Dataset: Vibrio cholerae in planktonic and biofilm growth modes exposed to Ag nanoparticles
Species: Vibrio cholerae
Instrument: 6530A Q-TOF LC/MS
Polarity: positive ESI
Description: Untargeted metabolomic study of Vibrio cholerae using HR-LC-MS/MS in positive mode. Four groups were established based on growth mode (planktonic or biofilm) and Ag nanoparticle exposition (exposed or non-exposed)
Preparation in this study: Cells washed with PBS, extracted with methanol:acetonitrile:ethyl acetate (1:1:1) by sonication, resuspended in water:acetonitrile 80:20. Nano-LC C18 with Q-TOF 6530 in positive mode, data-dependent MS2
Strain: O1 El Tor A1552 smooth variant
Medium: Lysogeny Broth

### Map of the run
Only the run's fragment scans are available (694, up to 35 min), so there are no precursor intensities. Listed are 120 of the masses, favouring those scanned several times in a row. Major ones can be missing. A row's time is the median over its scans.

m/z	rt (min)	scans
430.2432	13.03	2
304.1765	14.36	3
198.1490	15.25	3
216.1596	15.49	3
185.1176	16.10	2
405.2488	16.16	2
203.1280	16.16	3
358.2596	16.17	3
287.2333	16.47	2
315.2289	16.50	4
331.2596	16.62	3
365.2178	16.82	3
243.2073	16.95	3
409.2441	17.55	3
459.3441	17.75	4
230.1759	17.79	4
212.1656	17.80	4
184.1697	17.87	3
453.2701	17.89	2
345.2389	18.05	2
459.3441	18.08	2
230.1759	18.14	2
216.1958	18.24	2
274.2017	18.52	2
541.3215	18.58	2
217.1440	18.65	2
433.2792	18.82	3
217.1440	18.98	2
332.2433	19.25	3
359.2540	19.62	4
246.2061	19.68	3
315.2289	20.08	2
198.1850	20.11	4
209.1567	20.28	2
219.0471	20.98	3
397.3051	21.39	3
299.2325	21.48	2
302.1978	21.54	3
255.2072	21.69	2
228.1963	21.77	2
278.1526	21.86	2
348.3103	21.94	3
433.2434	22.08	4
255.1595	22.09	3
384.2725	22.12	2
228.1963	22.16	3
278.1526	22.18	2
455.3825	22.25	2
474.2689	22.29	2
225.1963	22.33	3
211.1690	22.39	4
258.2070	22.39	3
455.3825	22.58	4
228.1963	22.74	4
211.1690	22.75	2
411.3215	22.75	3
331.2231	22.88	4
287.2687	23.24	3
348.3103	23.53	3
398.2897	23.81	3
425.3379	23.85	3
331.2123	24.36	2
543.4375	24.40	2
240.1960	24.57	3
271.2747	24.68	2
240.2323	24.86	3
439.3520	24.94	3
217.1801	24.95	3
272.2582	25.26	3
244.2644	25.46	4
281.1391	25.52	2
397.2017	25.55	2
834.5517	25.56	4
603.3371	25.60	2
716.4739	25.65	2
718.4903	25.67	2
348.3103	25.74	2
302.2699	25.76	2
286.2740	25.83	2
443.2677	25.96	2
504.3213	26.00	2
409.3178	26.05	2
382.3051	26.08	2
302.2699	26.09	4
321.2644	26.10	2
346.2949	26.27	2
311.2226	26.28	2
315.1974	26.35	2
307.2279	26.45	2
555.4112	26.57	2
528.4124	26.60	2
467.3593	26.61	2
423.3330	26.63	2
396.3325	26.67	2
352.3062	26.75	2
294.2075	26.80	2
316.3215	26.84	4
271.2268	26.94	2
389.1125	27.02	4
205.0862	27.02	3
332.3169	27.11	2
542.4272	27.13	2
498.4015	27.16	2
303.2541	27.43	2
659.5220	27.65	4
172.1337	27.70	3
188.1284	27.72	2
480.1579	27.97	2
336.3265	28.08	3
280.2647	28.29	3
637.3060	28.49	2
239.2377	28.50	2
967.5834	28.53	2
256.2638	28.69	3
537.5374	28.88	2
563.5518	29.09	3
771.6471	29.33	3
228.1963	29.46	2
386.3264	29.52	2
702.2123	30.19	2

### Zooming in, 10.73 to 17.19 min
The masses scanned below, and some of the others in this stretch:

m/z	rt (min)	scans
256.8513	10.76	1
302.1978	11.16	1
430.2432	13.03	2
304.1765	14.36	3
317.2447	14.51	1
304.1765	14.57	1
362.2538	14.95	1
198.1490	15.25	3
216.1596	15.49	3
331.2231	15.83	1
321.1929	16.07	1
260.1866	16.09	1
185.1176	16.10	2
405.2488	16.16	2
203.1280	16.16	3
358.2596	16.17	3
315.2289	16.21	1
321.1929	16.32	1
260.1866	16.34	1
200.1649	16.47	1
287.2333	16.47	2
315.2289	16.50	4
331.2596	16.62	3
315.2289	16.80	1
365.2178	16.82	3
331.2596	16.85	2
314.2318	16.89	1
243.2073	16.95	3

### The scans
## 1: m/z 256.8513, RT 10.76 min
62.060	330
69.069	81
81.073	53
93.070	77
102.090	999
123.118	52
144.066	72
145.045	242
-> Unknown.

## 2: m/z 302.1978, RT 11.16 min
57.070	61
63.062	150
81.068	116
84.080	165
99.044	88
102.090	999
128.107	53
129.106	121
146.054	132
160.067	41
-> C15H28NO5+; most likely C15H27NO5 as [M+H]+. No structure assigned. Confidence 0.84.
Annotated peaks:
  57.070 C4H9+
  81.068 C6H9+
  84.080 C5H10N+
  99.044 C5H7O2+
  102.090 C5H12NO+
  128.107 C7H14NO+

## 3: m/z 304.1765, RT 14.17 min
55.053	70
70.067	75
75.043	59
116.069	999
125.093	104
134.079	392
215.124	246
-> C14H26NO6+; most likely C14H25NO6 as [M+H]+. No structure assigned. Confidence 0.81.
Annotated peaks:
  55.053 C4H7+
  75.043 C3H7O2+
  116.069 C5H10NO2+
  134.079 C5H12NO3+

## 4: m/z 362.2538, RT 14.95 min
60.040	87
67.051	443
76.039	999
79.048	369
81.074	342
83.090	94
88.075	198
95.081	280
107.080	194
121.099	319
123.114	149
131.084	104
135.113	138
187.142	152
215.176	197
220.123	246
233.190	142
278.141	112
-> Fragments with one fitting formula: 88.075 C4H10NO+, 76.039 C2H6NO2+.

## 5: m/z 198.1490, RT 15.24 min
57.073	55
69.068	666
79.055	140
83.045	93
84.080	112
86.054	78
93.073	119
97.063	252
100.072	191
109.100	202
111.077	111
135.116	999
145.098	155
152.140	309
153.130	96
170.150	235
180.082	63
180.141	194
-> Ion formula C11H20NO2+; adduct and structure open. Confidence 0.95.
Annotated peaks:
  69.068 C5H9+
  79.055 C6H7+
  84.080 C5H10N+
  97.063 C6H9O+
  109.100 C8H13+ (C3H7NO2 lost)
  135.116 C10H15+ (CH5NO2 lost)

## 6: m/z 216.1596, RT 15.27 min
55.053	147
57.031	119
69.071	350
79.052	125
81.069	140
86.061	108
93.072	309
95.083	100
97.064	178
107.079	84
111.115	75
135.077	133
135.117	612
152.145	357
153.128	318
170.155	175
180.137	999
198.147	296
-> C11H22NO3+; most likely C11H21NO3 as [M+H]+. No structure assigned. Confidence 0.95. Class: Fatty Acyls.
Annotated peaks:
  55.053 C4H7+
  69.071 C5H9+
  79.052 C6H7+
  81.069 C6H9+
  86.061 C4H8NO+
  97.064 C6H9O+
  111.115 C8H15+
  135.117 C10H15+
  153.128 C10H17O+ (CH5NO2 lost)
  180.137 C11H18NO+ (2 H2O lost)
  198.147 C11H20NO2+ (H2O lost)
Candidates for C11H21NO3 [M+H]+, with the chance of each:
  11-amino-11-oxoundecanoic acid, NC(=O)CCCCCCCCCC(=O)O (in silico), p=0.18
  none of these, p=0.82

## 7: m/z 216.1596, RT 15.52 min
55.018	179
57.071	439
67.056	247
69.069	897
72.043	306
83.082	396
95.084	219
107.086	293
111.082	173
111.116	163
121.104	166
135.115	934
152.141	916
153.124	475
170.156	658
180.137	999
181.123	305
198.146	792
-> C11H22NO3+; most likely C11H21NO3 as [M+H]+. No structure assigned. Confidence 0.94. Class: Fatty Acyls.
Annotated peaks:
  55.018 C3H3O+
  69.069 C5H9+
  72.043 C3H6NO+
  95.084 C7H11+
  107.086 C8H11+
  111.116 C8H15+
  135.115 C10H15+
  180.137 C11H18NO+ (2 H2O lost)
  181.123 C11H17O2+ (H2O + NH3 lost)
  198.146 C11H20NO2+ (H2O lost)
Candidates for C11H21NO3 [M+H]+, with the chance of each:
  11-amino-11-oxoundecanoic acid, NC(=O)CCCCCCCCCC(=O)O (in silico), p=0.18
  none of these, p=0.82

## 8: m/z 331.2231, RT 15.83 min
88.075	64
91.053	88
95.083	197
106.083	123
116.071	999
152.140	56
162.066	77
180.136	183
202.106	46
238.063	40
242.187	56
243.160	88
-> Fragments with one fitting formula: 116.071 C5H10NO2+, 88.075 C4H10NO+. Formula candidates: C16H31N2O5+, score 0.37.

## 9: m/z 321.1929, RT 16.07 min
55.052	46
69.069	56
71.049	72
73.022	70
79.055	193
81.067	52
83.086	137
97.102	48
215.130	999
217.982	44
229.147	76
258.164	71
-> Fragments with one fitting formula: 83.086 C6H11+, 79.055 C6H7+, 69.069 C5H9+.

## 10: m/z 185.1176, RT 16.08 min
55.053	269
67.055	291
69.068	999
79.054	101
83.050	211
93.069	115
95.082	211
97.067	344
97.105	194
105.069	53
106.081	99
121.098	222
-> Ion formula C10H17O3+; adduct and structure open. This scan alone may not settle the call. Some main peaks are unassigned, so the spectrum may be mixed.

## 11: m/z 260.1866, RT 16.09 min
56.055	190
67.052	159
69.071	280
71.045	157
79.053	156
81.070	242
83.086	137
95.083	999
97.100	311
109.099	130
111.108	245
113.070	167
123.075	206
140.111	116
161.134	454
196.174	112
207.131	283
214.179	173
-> Tentative composition C13H26NO4+. Some main peaks are unassigned, so the spectrum may be mixed.

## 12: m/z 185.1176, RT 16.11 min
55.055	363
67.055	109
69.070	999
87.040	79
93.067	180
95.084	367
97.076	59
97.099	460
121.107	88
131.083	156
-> Ion formula C10H17O3+; adduct and structure open. Confidence 0.98.
Annotated peaks:
  55.055 C4H7+
  67.055 C5H7+
  69.070 C5H9+
  95.084 C7H11+ (C3H6O3 lost)

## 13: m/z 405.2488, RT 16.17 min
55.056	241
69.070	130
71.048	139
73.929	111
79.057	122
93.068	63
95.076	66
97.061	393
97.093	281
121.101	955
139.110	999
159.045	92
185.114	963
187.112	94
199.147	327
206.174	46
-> Ion formula C20H37O8+; adduct and structure open. Another ion of the same compound would help confirm this. Confidence 0.96.
Annotated peaks:
  69.070 C5H9+
  71.048 C4H7O+
  93.068 C7H9+
  121.101 C9H13+
  139.110 C9H15O+
  187.112 C13H15O+
  199.147 C15H19+

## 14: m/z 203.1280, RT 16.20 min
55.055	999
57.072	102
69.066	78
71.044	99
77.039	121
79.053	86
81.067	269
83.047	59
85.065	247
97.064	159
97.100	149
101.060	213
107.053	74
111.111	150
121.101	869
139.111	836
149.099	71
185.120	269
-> C10H19O4+; most likely C10H18O4 as [M+H]+. No structure assigned. Confidence 0.95. Class: Fatty Acyls.
Annotated peaks:
  55.055 C4H7+
  77.039 C6H5+
  79.053 C6H7+
  85.065 C5H9O+
  97.064 C6H9O+
  97.100 C7H13+
  101.060 C5H9O2+
  121.101 C9H13+
  139.111 C9H15O+ (CH2O2 + H2O lost)

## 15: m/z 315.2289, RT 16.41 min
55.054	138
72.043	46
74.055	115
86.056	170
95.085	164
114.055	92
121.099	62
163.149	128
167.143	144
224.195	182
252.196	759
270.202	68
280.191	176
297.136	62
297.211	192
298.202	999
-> C16H31N2O4+; most likely C16H30N2O4 as [M+H]+. No structure assigned. Confidence 0.86.
Annotated peaks:
  55.054 C4H7+
  72.043 C3H6NO+
  95.085 C7H11+
  114.055 C5H8NO2+
  163.149 C12H19+
  167.143 C11H19O+
  252.196 C15H26NO2+ (CH5NO2 lost)
  280.191 C16H26NO3+ (H2O + NH3 lost)
  298.202 C16H28NO4+ (NH3 lost)

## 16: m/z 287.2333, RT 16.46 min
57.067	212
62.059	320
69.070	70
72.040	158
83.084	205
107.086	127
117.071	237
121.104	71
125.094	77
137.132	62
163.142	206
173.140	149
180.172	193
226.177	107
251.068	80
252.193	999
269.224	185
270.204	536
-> C15H31N2O3+; most likely C15H30N2O3 as [M+H]+. No structure assigned. Confidence 0.93.
Annotated peaks:
  62.059 C2H8NO+
  69.070 C5H9+
  83.084 C6H11+
  107.086 C8H11+
  117.071 C9H9+
  125.094 C8H13O+
  137.132 C10H17+
  163.142 C7H19N2O2+
  226.177 C13H24NO2+ (C2H7NO lost)
  252.193 C15H26NO2+ (H2O + NH3 lost)
  269.224 C15H29N2O2+ (H2O lost)
  270.204 C15H28NO3+ (NH3 lost)
Candidates for C15H30N2O3 [M+H]+, with the chance of each:
  NC(=O)CCCCCCCCCCCC(=O)NCCO (in silico), p=0.13
  none of these, p=0.87

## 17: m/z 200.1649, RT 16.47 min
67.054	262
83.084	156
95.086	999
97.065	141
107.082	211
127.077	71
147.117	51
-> Ion formula C11H22NO2+; adduct and structure open. Confidence 1.00.
Annotated peaks:
  67.054 C5H7+
  83.084 C6H11+
  95.086 C7H11+
  97.065 C6H9O+
  147.117 C11H15+ (2 H2O + NH3 lost)

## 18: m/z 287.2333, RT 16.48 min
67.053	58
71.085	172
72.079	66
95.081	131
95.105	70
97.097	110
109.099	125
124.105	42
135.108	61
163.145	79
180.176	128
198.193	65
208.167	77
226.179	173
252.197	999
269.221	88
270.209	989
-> C15H31N2O3+; most likely C15H30N2O3 as [M+H]+. No structure assigned. Confidence 0.93.
Annotated peaks:
  67.053 C5H7+
  71.085 C5H11+
  72.079 C4H10N+
  109.099 C8H13+
  163.145 C7H19N2O2+
  208.167 C13H22NO+
  226.179 C13H24NO2+ (C2H7NO lost)
  252.197 C15H26NO2+ (H2O + NH3 lost)
  269.221 C15H29N2O2+ (H2O lost)
Candidates for C15H30N2O3 [M+H]+, with the chance of each:
  NC(=O)CCCCCCCCCCCC(=O)NCCO (in silico), p=0.13
  none of these, p=0.87

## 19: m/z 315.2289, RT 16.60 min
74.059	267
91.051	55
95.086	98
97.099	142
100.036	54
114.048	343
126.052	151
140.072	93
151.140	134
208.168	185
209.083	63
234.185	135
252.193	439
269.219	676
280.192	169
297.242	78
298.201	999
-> Ion formula C16H31N2O4+; adduct and structure open. Confidence 0.96. Class: Carboxylic acids and derivatives.
Annotated peaks:
  74.059 C3H8NO+
  91.051 C2H7N2O2+
  95.086 C7H11+
  140.072 C7H10NO2+
  208.168 C13H22NO+
  234.185 C15H24NO+
  252.193 C15H26NO2+ (CH5NO2 lost)
  269.219 C15H29N2O2+ (CH2O2 lost)
  280.192 C16H26NO3+ (H2O + NH3 lost)
  298.201 C16H28NO4+ (NH3 lost)

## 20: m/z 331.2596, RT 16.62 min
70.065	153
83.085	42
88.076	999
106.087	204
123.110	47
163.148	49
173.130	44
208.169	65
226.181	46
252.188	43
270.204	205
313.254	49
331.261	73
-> C17H35N2O4+; most likely C17H34N2O4 as [M+H]+. No structure assigned. Confidence 0.84.
Annotated peaks:
  70.065 C4H8N+
  83.085 C6H11+
  88.076 C4H10NO+
  106.087 C4H12NO2+
  163.148 C12H19+
  226.181 C13H24NO2+
  270.204 C15H28NO3+ (C2H7NO lost)
  331.261 precursor

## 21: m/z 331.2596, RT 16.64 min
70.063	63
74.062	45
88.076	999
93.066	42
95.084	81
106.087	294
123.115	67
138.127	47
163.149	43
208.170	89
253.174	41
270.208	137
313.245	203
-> C17H35N2O4+; most likely C17H34N2O4 as [M+H]+. No structure assigned. Confidence 0.83.
Annotated peaks:
  88.076 C4H10NO+
  93.066 C2H9N2O2+
  95.084 C7H11+
  106.087 C4H12NO2+
  123.115 C9H15+
  138.127 C9H16N+
  163.149 C12H19+
  313.245 C17H33N2O3+ (H2O lost)

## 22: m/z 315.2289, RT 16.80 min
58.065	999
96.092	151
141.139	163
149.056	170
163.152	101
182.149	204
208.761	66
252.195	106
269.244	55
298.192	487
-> Ion formula C16H31N2O4+; adduct and structure open. This scan alone may not settle the call. Confidence 0.94.
Annotated peaks:
  58.065 C3H8N+
  141.139 C8H17N2+
  149.056 C4H9N2O4+
  252.195 C15H26NO2+ (CH5NO2 lost)
Candidates for C16H27NO4 [M+NH4]+, with the chance of each:
  3-oxo-C12 homoserine lactone, CCCCCCCCCC(=O)CC(=O)NC1CCOC1=O, p=0.25
  none of these, p=0.75

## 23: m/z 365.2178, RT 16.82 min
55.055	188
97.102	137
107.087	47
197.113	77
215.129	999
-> Fragments with one fitting formula: 97.102 C7H13+, 55.055 C4H7+.

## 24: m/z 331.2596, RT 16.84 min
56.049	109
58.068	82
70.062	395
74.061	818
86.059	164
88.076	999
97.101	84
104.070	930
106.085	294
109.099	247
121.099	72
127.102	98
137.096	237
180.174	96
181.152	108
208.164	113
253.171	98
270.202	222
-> C17H35N2O4+; most likely C17H34N2O4 as [M+H]+. No structure assigned. This scan alone may not settle the call. Confidence 0.81.
Annotated peaks:
  56.049 C3H6N+
  74.061 C3H8NO+
  86.059 C4H8NO+
  88.076 C4H10NO+
  97.101 C7H13+
  104.070 C4H10NO2+
  106.085 C4H12NO2+
  109.099 C8H13+
  121.099 C9H13+
  137.096 C9H13O+
  180.174 C12H22N+
  270.202 C15H28NO3+ (C2H7NO lost)

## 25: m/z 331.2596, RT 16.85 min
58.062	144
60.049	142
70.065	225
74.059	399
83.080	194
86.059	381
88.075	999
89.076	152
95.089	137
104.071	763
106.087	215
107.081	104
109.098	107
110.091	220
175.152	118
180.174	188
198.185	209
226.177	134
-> Tentative composition C17H35N2O4+. Confidence 0.59.
Annotated peaks:
  70.065 C4H8N+
  74.059 C3H8NO+
  86.059 C4H8NO+
  88.075 C4H10NO+
  104.071 C4H10NO2+
  106.087 C4H12NO2+
  107.081 C3H11N2O2+
  180.174 C12H22N+
  198.185 C12H24NO+
  226.177 C13H24NO2+

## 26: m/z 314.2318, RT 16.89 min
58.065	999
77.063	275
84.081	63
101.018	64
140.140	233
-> Comes out with scan 24, and the two masses fit one molecule, C17H34N2O4, as [M+H]+ there and [M+H-NH3]+ here. So this ion is probably C17H32NO4+.
Annotated peaks:
  58.065 C3H8N+
  84.081 C5H10N+

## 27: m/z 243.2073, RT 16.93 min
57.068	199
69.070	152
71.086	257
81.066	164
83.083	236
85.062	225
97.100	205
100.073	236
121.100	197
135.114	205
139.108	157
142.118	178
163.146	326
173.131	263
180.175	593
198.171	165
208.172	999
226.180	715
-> Neutral losses: NH3 to 226.180. Fragments with one fitting formula: 97.100 C7H13+, 71.086 C5H11+, 69.070 C5H9+, 57.068 C4H9+.

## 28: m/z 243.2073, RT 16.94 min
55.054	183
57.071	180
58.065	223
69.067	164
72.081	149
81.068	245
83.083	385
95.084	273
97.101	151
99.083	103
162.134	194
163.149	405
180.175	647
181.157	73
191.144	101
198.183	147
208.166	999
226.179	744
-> Neutral losses: NH3 to 226.179, CH3NO to 198.183. Fragments with one fitting formula: 163.149 C12H19+, 97.101 C7H13+, 83.083 C6H11+, 72.081 C4H10N+, 58.065 C3H8N+, 57.071 C4H9+, 55.054 C4H7+.

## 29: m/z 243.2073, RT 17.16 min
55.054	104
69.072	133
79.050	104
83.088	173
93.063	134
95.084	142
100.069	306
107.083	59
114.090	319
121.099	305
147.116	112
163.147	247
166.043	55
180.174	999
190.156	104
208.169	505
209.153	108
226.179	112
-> Neutral losses: NH3 to 226.179, H2O + NH3 to 208.169. Formula candidates: C13H27N2O2+, score 0.81. Top candidate: [M+H]+ of C13H26N2O2. Under C13H27N2O2+: fragment formulas: 226.179 C13H24NO2+, 208.169 C13H22NO+, 180.174 C12H22N+, 163.147 C12H19+, 147.116 C11H15+, 114.090 C6H12NO+, 107.083 C3H11N2O2+, 95.084 C7H11+, 55.054 C4H7+.

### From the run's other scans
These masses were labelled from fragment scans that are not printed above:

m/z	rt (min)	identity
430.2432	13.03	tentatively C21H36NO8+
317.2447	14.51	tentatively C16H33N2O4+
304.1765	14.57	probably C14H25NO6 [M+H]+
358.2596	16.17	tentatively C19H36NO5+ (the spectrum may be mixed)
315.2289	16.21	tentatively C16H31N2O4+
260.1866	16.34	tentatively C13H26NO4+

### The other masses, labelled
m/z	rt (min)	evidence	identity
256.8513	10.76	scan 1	unknown
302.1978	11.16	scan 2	probably C15H27NO5 [M+H]+
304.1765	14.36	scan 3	probably C14H25NO6 [M+H]+
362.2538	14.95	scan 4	unknown
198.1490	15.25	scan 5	C11H20NO2+
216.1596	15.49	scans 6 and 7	probably C11H21NO3 [M+H]+
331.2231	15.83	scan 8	unknown
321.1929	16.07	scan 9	unknown
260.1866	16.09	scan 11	tentatively C13H26NO4+ (the spectrum may be mixed)
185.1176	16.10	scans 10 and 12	probably C10H17O3+ (the spectrum may be mixed)
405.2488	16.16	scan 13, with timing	probably [2M+H]+ of the molecule that gives 203.1280 (C10H18O4)
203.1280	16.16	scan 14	probably C10H18O4 [M+H]+
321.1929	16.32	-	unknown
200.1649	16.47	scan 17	C11H22NO2+
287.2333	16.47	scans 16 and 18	probably C15H30N2O3 [M+H]+
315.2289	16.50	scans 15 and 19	probably C16H30N2O4 [M+H]+
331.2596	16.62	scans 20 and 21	probably C17H34N2O4 [M+H]+
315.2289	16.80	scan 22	probably C16H31N2O4+
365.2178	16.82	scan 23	unknown
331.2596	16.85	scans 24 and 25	probably C17H34N2O4 [M+H]+
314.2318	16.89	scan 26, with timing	probably [M+H-NH3]+ of the molecule that gives 331.2596 (C17H34N2O4)
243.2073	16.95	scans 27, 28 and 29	unknown

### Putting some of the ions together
- At 16.16 min, 2 masses probably come from one molecule, C10H18O4: 203.1280 [M+H]+ and 405.2488 [2M+H]+.
- At 16.85 min, 2 masses probably come from one molecule, C17H34N2O4: 331.2596 [M+H]+ and 314.2318 [M+H-NH3]+.